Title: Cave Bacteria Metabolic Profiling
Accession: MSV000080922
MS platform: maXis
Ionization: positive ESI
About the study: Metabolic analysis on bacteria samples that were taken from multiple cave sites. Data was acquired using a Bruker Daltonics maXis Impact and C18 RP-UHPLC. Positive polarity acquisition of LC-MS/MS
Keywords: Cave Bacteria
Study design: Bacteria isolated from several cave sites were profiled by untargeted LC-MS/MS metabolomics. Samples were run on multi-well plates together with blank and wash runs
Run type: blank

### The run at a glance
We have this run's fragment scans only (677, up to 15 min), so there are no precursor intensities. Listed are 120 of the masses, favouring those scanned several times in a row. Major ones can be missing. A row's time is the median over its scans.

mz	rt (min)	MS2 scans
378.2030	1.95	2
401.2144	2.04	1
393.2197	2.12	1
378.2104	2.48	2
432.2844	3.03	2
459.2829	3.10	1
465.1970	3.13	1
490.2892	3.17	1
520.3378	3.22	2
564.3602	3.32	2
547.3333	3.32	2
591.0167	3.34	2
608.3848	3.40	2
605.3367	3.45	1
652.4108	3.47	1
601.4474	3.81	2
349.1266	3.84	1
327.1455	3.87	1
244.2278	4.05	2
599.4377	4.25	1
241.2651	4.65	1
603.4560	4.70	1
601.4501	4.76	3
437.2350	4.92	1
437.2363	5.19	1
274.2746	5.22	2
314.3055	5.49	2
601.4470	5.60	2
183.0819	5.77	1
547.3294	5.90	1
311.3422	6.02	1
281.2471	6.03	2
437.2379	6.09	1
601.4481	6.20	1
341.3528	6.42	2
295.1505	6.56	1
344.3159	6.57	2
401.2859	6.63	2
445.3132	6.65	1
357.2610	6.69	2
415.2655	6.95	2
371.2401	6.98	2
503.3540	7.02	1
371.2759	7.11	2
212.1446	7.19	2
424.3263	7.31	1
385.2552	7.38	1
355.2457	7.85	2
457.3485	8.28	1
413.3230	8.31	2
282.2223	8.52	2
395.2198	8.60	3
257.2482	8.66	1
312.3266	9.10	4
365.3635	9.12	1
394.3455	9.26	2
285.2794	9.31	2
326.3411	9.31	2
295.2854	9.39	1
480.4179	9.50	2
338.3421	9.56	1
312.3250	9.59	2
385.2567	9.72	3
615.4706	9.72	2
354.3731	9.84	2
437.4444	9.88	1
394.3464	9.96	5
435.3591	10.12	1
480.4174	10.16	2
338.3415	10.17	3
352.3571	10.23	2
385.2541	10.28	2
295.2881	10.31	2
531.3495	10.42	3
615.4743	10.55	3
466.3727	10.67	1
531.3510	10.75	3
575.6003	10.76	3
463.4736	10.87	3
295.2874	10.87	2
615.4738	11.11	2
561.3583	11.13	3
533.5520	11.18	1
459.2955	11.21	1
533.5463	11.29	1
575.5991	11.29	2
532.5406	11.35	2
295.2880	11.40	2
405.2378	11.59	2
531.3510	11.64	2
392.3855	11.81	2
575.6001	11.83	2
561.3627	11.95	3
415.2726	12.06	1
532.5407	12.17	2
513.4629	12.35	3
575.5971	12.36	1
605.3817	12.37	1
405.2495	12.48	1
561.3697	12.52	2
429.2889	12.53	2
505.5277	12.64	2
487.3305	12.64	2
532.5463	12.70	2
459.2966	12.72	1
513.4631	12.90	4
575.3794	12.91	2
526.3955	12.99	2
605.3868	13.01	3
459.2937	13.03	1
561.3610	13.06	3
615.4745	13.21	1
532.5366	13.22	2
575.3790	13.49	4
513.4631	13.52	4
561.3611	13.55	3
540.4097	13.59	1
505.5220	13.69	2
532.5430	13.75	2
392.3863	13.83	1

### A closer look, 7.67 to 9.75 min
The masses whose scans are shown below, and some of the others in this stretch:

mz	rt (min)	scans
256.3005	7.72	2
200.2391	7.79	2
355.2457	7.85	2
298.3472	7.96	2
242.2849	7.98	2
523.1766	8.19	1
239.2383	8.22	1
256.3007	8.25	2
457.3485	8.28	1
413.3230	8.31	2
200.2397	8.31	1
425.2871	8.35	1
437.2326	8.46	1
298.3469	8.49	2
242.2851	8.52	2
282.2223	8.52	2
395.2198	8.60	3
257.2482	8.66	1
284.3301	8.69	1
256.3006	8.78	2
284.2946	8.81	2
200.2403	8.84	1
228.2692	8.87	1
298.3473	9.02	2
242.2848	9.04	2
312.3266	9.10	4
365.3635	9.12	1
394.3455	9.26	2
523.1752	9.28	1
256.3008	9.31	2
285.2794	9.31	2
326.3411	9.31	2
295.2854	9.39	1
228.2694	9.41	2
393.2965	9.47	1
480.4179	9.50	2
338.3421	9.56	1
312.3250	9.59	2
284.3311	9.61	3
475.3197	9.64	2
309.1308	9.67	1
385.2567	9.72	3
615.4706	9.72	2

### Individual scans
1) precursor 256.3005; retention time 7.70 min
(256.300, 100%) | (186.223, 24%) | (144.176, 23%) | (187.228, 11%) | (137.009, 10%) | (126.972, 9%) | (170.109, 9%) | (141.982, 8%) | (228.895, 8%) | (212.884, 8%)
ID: Best ion formula, uncertain: C17H38N+.

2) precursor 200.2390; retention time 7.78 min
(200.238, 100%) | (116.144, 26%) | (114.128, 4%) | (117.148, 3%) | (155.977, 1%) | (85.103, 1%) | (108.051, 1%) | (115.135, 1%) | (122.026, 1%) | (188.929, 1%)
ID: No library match. Tentative formulas, best first: C13H30N+, score 0.17. Low-mass fragments fit 116.144 C7H18N+, 114.128 C7H16N+.

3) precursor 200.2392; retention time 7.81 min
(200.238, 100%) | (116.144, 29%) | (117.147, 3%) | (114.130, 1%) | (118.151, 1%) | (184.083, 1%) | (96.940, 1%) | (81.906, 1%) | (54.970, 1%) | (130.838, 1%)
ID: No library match. Tentative formulas, best first: C13H30N+, score 0.13. Low-mass fragments fit 116.144 C7H18N+.

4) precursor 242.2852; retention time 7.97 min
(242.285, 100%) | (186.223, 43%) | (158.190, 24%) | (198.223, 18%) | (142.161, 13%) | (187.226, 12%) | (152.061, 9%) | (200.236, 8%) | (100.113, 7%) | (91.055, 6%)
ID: Best ion formula, uncertain: C16H36N+. Class: Organonitrogen compounds.
Peaks: 242.285 C16H36N+ (precursor); 198.223 C13H28N+; 186.223 C12H28N+; 158.190 C10H24N+; 100.113 C6H14N+

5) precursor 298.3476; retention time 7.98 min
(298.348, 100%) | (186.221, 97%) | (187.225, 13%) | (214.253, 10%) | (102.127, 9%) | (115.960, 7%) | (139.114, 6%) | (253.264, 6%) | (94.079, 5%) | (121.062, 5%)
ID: Best ion formula, uncertain: C20H44N+. Class: Organonitrogen compounds.
Peaks: 298.348 C20H44N+ (precursor); 214.253 C14H32N+; 186.221 C12H28N+; 102.127 C6H16N+

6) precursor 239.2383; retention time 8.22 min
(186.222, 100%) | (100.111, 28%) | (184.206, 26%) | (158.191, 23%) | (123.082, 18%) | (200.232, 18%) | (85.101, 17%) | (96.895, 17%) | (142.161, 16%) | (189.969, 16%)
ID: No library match. Formula: undetermined. Low-mass fragments fit 85.101 C6H13+.

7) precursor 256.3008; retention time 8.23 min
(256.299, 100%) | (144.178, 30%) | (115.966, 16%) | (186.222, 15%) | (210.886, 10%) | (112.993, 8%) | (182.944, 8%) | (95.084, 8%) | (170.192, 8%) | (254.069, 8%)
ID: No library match. Formula: undetermined. Low-mass fragments fit 170.192 C11H24N+.

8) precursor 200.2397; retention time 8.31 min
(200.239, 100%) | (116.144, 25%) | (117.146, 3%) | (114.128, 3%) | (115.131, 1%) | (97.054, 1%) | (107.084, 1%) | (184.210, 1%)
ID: The ion is C13H30N+.
Peaks: 116.144 C7H18N+; 114.128 C7H16N+

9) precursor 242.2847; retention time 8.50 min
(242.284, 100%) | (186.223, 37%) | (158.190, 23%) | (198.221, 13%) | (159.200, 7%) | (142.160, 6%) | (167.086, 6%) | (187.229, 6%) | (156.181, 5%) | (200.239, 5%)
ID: The ion is C16H36N+. Class: Organonitrogen compounds.
Peaks: 242.284 C16H36N+ (precursor); 198.221 C13H28N+; 186.223 C12H28N+; 158.190 C10H24N+; 142.160 C9H20N+

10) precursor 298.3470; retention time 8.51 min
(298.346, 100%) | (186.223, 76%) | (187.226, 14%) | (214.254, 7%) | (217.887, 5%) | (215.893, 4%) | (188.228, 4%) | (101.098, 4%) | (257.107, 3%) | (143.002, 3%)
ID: Best ion formula, uncertain: C20H44N+.
Peaks: 298.346 C20H44N+ (precursor); 214.254 C14H32N+; 186.223 C12H28N+

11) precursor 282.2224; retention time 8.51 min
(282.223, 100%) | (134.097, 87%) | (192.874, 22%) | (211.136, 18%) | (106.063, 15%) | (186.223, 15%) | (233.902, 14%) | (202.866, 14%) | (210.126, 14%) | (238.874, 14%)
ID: Best ion formula, uncertain: C20H28N+.

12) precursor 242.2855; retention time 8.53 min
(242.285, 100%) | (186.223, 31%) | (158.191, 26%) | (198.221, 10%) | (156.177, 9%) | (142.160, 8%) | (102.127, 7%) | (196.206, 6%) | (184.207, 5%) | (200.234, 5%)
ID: Best ion formula, uncertain: C16H36N+. Class: Organonitrogen compounds.
Peaks: 242.285 C16H36N+ (precursor); 198.221 C13H28N+; 186.223 C12H28N+; 184.207 C12H26N+; 158.191 C10H24N+; 142.160 C9H20N+; 102.127 C6H16N+

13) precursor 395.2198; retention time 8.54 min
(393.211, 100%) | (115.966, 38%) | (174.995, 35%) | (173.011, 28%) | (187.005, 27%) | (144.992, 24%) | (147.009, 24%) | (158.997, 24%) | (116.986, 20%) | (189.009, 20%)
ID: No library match. Formula: undetermined.

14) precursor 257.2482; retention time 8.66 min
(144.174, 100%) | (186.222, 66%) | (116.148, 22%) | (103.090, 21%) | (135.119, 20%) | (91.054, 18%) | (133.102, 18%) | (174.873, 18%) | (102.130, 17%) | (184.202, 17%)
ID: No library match. Formula: undetermined.

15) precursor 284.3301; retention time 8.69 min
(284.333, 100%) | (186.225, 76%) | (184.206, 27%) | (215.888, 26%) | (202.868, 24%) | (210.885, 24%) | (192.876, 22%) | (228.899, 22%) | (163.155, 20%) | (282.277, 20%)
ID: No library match. Formula: undetermined.

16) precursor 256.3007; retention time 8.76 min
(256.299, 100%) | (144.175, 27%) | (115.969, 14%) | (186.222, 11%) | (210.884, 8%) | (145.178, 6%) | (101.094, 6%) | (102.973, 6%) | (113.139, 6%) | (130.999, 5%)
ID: Best ion formula, uncertain: C17H38N+.

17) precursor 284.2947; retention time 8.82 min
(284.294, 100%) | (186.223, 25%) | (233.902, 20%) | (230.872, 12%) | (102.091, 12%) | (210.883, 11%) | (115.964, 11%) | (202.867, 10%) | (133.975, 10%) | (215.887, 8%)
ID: Best ion formula, uncertain: C18H38NO+.

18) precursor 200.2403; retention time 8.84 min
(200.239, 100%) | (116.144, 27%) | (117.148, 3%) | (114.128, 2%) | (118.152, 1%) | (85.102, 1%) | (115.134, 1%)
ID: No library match. Formula: undetermined. Low-mass fragments fit 116.144 C7H18N+.

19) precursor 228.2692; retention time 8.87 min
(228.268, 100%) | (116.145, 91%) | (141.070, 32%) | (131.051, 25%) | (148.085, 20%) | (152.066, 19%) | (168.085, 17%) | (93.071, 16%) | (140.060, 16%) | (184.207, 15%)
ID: Best ion formula, uncertain: C15H34N+. The call may need more than this one scan. Much of the strong signal is not assigned to this ion.

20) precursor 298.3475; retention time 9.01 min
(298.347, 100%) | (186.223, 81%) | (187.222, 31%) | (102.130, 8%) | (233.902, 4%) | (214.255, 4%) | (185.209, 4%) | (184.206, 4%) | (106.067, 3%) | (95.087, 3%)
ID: Best ion formula, uncertain: C20H44N+. This scan alone may not settle the call.
Peaks: 298.347 C20H44N+ (precursor); 214.255 C14H32N+; 186.223 C12H28N+; 184.206 C12H26N+

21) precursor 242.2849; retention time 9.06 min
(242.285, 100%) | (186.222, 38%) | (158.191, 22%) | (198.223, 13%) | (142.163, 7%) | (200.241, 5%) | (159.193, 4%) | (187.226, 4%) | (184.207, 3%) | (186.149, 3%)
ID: The ion is C16H36N+. This scan alone may not settle the call.
Candidates for C16H36N [M]+, with the chance of each: dibutyl-ethyl-hexylazanium, CCCCCC[N+](CC)(CCCC)CCCC 0.16; something else 0.84
Peaks: 242.285 C16H36N+ (precursor); 198.223 C13H28N+; 186.222 C12H28N+; 184.207 C12H26N+; 158.191 C10H24N+

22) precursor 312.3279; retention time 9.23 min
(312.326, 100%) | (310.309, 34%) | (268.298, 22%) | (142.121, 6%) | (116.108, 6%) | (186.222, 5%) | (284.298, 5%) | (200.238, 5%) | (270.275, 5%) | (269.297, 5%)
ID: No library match. Tentative formulas, best first: C20H42NO+, score 0.52. The first would be C20H41NO as [M+H]+. Under C20H42NO+: fragment formulas: 284.298 C18H38NO+, 268.298 C18H38N+, 186.222 C12H28N+, 142.121 C8H16NO+, 116.108 C6H14NO+. Mass differences fit C2H4 to 284.298.

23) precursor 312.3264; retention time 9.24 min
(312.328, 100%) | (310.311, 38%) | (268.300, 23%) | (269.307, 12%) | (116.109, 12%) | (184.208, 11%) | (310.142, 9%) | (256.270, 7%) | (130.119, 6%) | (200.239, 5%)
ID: Best ion formula, uncertain: C20H42NO+.

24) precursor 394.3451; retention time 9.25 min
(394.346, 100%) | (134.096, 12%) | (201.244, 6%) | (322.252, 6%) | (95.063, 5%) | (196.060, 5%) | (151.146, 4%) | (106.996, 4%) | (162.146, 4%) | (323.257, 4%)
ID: Best ion formula, uncertain: C28H44N+. This scan alone may not settle the call.

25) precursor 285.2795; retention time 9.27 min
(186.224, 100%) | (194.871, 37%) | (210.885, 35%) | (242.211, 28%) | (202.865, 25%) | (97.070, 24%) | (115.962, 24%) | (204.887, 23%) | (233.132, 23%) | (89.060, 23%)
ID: Best ion formula, uncertain: C18H37O2+. Much of the strong signal is not assigned to this ion.

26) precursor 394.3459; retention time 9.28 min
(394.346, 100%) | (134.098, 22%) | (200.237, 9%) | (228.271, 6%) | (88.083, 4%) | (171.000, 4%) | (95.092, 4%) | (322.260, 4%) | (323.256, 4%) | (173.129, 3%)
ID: Best ion formula, uncertain: C28H44N+. This scan alone may not settle the call.

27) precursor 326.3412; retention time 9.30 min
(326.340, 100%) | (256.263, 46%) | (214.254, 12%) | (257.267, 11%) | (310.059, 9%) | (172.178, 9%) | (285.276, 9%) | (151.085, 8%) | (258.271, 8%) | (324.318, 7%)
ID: Best ion formula, uncertain: C21H44NO+. This scan alone may not settle the call.

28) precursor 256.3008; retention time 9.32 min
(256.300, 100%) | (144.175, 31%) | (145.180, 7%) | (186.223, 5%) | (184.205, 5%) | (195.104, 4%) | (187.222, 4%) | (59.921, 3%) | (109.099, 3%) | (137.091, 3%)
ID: Best ion formula, uncertain: C17H38N+.
Peaks: 256.300 C17H38N+ (precursor); 186.223 C12H28N+; 184.205 C12H26N+; 144.175 C9H22N+

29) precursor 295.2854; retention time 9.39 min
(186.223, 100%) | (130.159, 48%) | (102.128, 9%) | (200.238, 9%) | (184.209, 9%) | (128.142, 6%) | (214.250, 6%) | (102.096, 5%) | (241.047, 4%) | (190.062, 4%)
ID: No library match. Tentative formulas, best first: C17H35N4+, score 0.12. Low-mass fragments fit 130.159 C8H20N+, 128.142 C8H18N+, 102.128 C6H16N+.

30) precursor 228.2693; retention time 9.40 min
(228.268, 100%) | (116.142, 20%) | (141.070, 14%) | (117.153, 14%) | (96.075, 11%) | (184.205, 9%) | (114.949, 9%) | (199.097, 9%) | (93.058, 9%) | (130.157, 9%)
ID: Best ion formula, uncertain: C15H34N+.

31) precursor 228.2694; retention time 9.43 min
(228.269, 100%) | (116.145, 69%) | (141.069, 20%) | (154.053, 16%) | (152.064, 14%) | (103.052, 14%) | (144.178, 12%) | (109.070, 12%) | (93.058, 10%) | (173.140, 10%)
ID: Best ion formula, uncertain: C15H34N+.

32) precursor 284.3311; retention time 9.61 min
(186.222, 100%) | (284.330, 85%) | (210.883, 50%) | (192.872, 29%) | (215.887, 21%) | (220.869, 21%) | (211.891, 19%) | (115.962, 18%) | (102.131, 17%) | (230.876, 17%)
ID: Best ion formula, uncertain: C19H42N+. Much of the strong signal is not assigned to this ion.

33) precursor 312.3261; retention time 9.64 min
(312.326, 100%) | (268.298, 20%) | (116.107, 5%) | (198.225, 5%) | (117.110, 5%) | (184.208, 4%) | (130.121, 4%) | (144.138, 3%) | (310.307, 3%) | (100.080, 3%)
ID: Best ion formula, uncertain: C20H42NO+.
Peaks: 312.326 C20H42NO+ (precursor); 268.298 C18H38N+; 184.208 C12H26N+; 144.138 C8H18NO+; 130.121 C7H16NO+; 116.107 C6H14NO+

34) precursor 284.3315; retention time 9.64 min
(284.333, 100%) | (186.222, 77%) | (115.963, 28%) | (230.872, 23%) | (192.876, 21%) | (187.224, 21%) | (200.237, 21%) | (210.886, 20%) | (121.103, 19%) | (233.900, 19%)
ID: Best ion formula, uncertain: C19H42N+. Much of the strong signal is not assigned to this ion.

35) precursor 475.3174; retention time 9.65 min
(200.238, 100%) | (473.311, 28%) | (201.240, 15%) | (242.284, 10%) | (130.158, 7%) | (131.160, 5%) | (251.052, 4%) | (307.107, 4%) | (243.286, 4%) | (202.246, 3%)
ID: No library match. Tentative formulas, best first: C27H43N2O5+, score 0.14. Low-mass fragments fit 130.158 C8H20N+.

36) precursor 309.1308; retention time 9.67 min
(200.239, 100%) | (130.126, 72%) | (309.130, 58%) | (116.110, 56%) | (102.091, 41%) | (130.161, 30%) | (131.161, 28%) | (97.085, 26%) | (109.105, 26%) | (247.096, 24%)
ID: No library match. Formula: undetermined.

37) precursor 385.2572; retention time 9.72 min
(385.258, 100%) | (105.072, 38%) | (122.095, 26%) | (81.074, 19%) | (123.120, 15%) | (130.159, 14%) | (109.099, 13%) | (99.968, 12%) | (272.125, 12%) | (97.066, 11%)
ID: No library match. Formula: undetermined. Low-mass fragments fit 130.159 C8H20N+.

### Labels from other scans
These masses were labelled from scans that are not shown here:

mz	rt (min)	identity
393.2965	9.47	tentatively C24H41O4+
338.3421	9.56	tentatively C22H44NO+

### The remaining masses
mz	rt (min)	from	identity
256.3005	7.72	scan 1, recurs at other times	tentatively C17H38N+ (perhaps background, or a peak's tail)
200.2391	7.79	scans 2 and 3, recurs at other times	unknown (perhaps background, or a peak's tail)
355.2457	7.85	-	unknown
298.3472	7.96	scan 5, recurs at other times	tentatively C20H44N+ (perhaps background, or a peak's tail)
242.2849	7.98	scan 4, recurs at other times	tentatively C16H36N+ (perhaps background, or a peak's tail)
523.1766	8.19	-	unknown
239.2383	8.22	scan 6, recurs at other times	unknown (perhaps background, or a peak's tail)
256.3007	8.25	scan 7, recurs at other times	unknown (perhaps background, or a peak's tail)
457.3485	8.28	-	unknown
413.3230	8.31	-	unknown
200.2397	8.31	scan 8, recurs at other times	C13H30N+ (perhaps background, or a peak's tail)
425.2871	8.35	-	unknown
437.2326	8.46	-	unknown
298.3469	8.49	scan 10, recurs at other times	tentatively C20H44N+ (perhaps background, or a peak's tail)
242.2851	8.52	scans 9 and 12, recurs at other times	C16H36N+ (perhaps background, or a peak's tail)
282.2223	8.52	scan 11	tentatively C20H28N+
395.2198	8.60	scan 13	unknown
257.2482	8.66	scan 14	unknown
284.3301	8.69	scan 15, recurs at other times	unknown (perhaps background, or a peak's tail)
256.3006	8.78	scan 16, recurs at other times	tentatively C17H38N+ (perhaps background, or a peak's tail)
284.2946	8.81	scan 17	tentatively C18H38NO+
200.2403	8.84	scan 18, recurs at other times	unknown (perhaps background, or a peak's tail)
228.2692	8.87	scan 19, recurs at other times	tentatively C15H34N+ (the spectrum may be mixed) (perhaps background, or a peak's tail)
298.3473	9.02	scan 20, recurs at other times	tentatively C20H44N+ (perhaps background, or a peak's tail)
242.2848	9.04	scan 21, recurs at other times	probably C16H36N+ (perhaps background, or a peak's tail)
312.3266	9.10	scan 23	tentatively C20H42NO+
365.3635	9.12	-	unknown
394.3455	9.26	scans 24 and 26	tentatively C28H44N+
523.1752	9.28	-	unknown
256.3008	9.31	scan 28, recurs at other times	tentatively C17H38N+ (perhaps background, or a peak's tail)
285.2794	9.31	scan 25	tentatively C18H37O2+ (the spectrum may be mixed)
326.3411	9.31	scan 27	tentatively C21H44NO+
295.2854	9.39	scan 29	unknown
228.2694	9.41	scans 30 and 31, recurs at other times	tentatively C15H34N+ (perhaps background, or a peak's tail)
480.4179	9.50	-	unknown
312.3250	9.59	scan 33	tentatively C20H42NO+
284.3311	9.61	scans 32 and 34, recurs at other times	tentatively C19H42N+ (the spectrum may be mixed) (perhaps background, or a peak's tail)
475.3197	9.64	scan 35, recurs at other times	unknown (perhaps background, or a peak's tail)
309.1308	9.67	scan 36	unknown
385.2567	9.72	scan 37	unknown
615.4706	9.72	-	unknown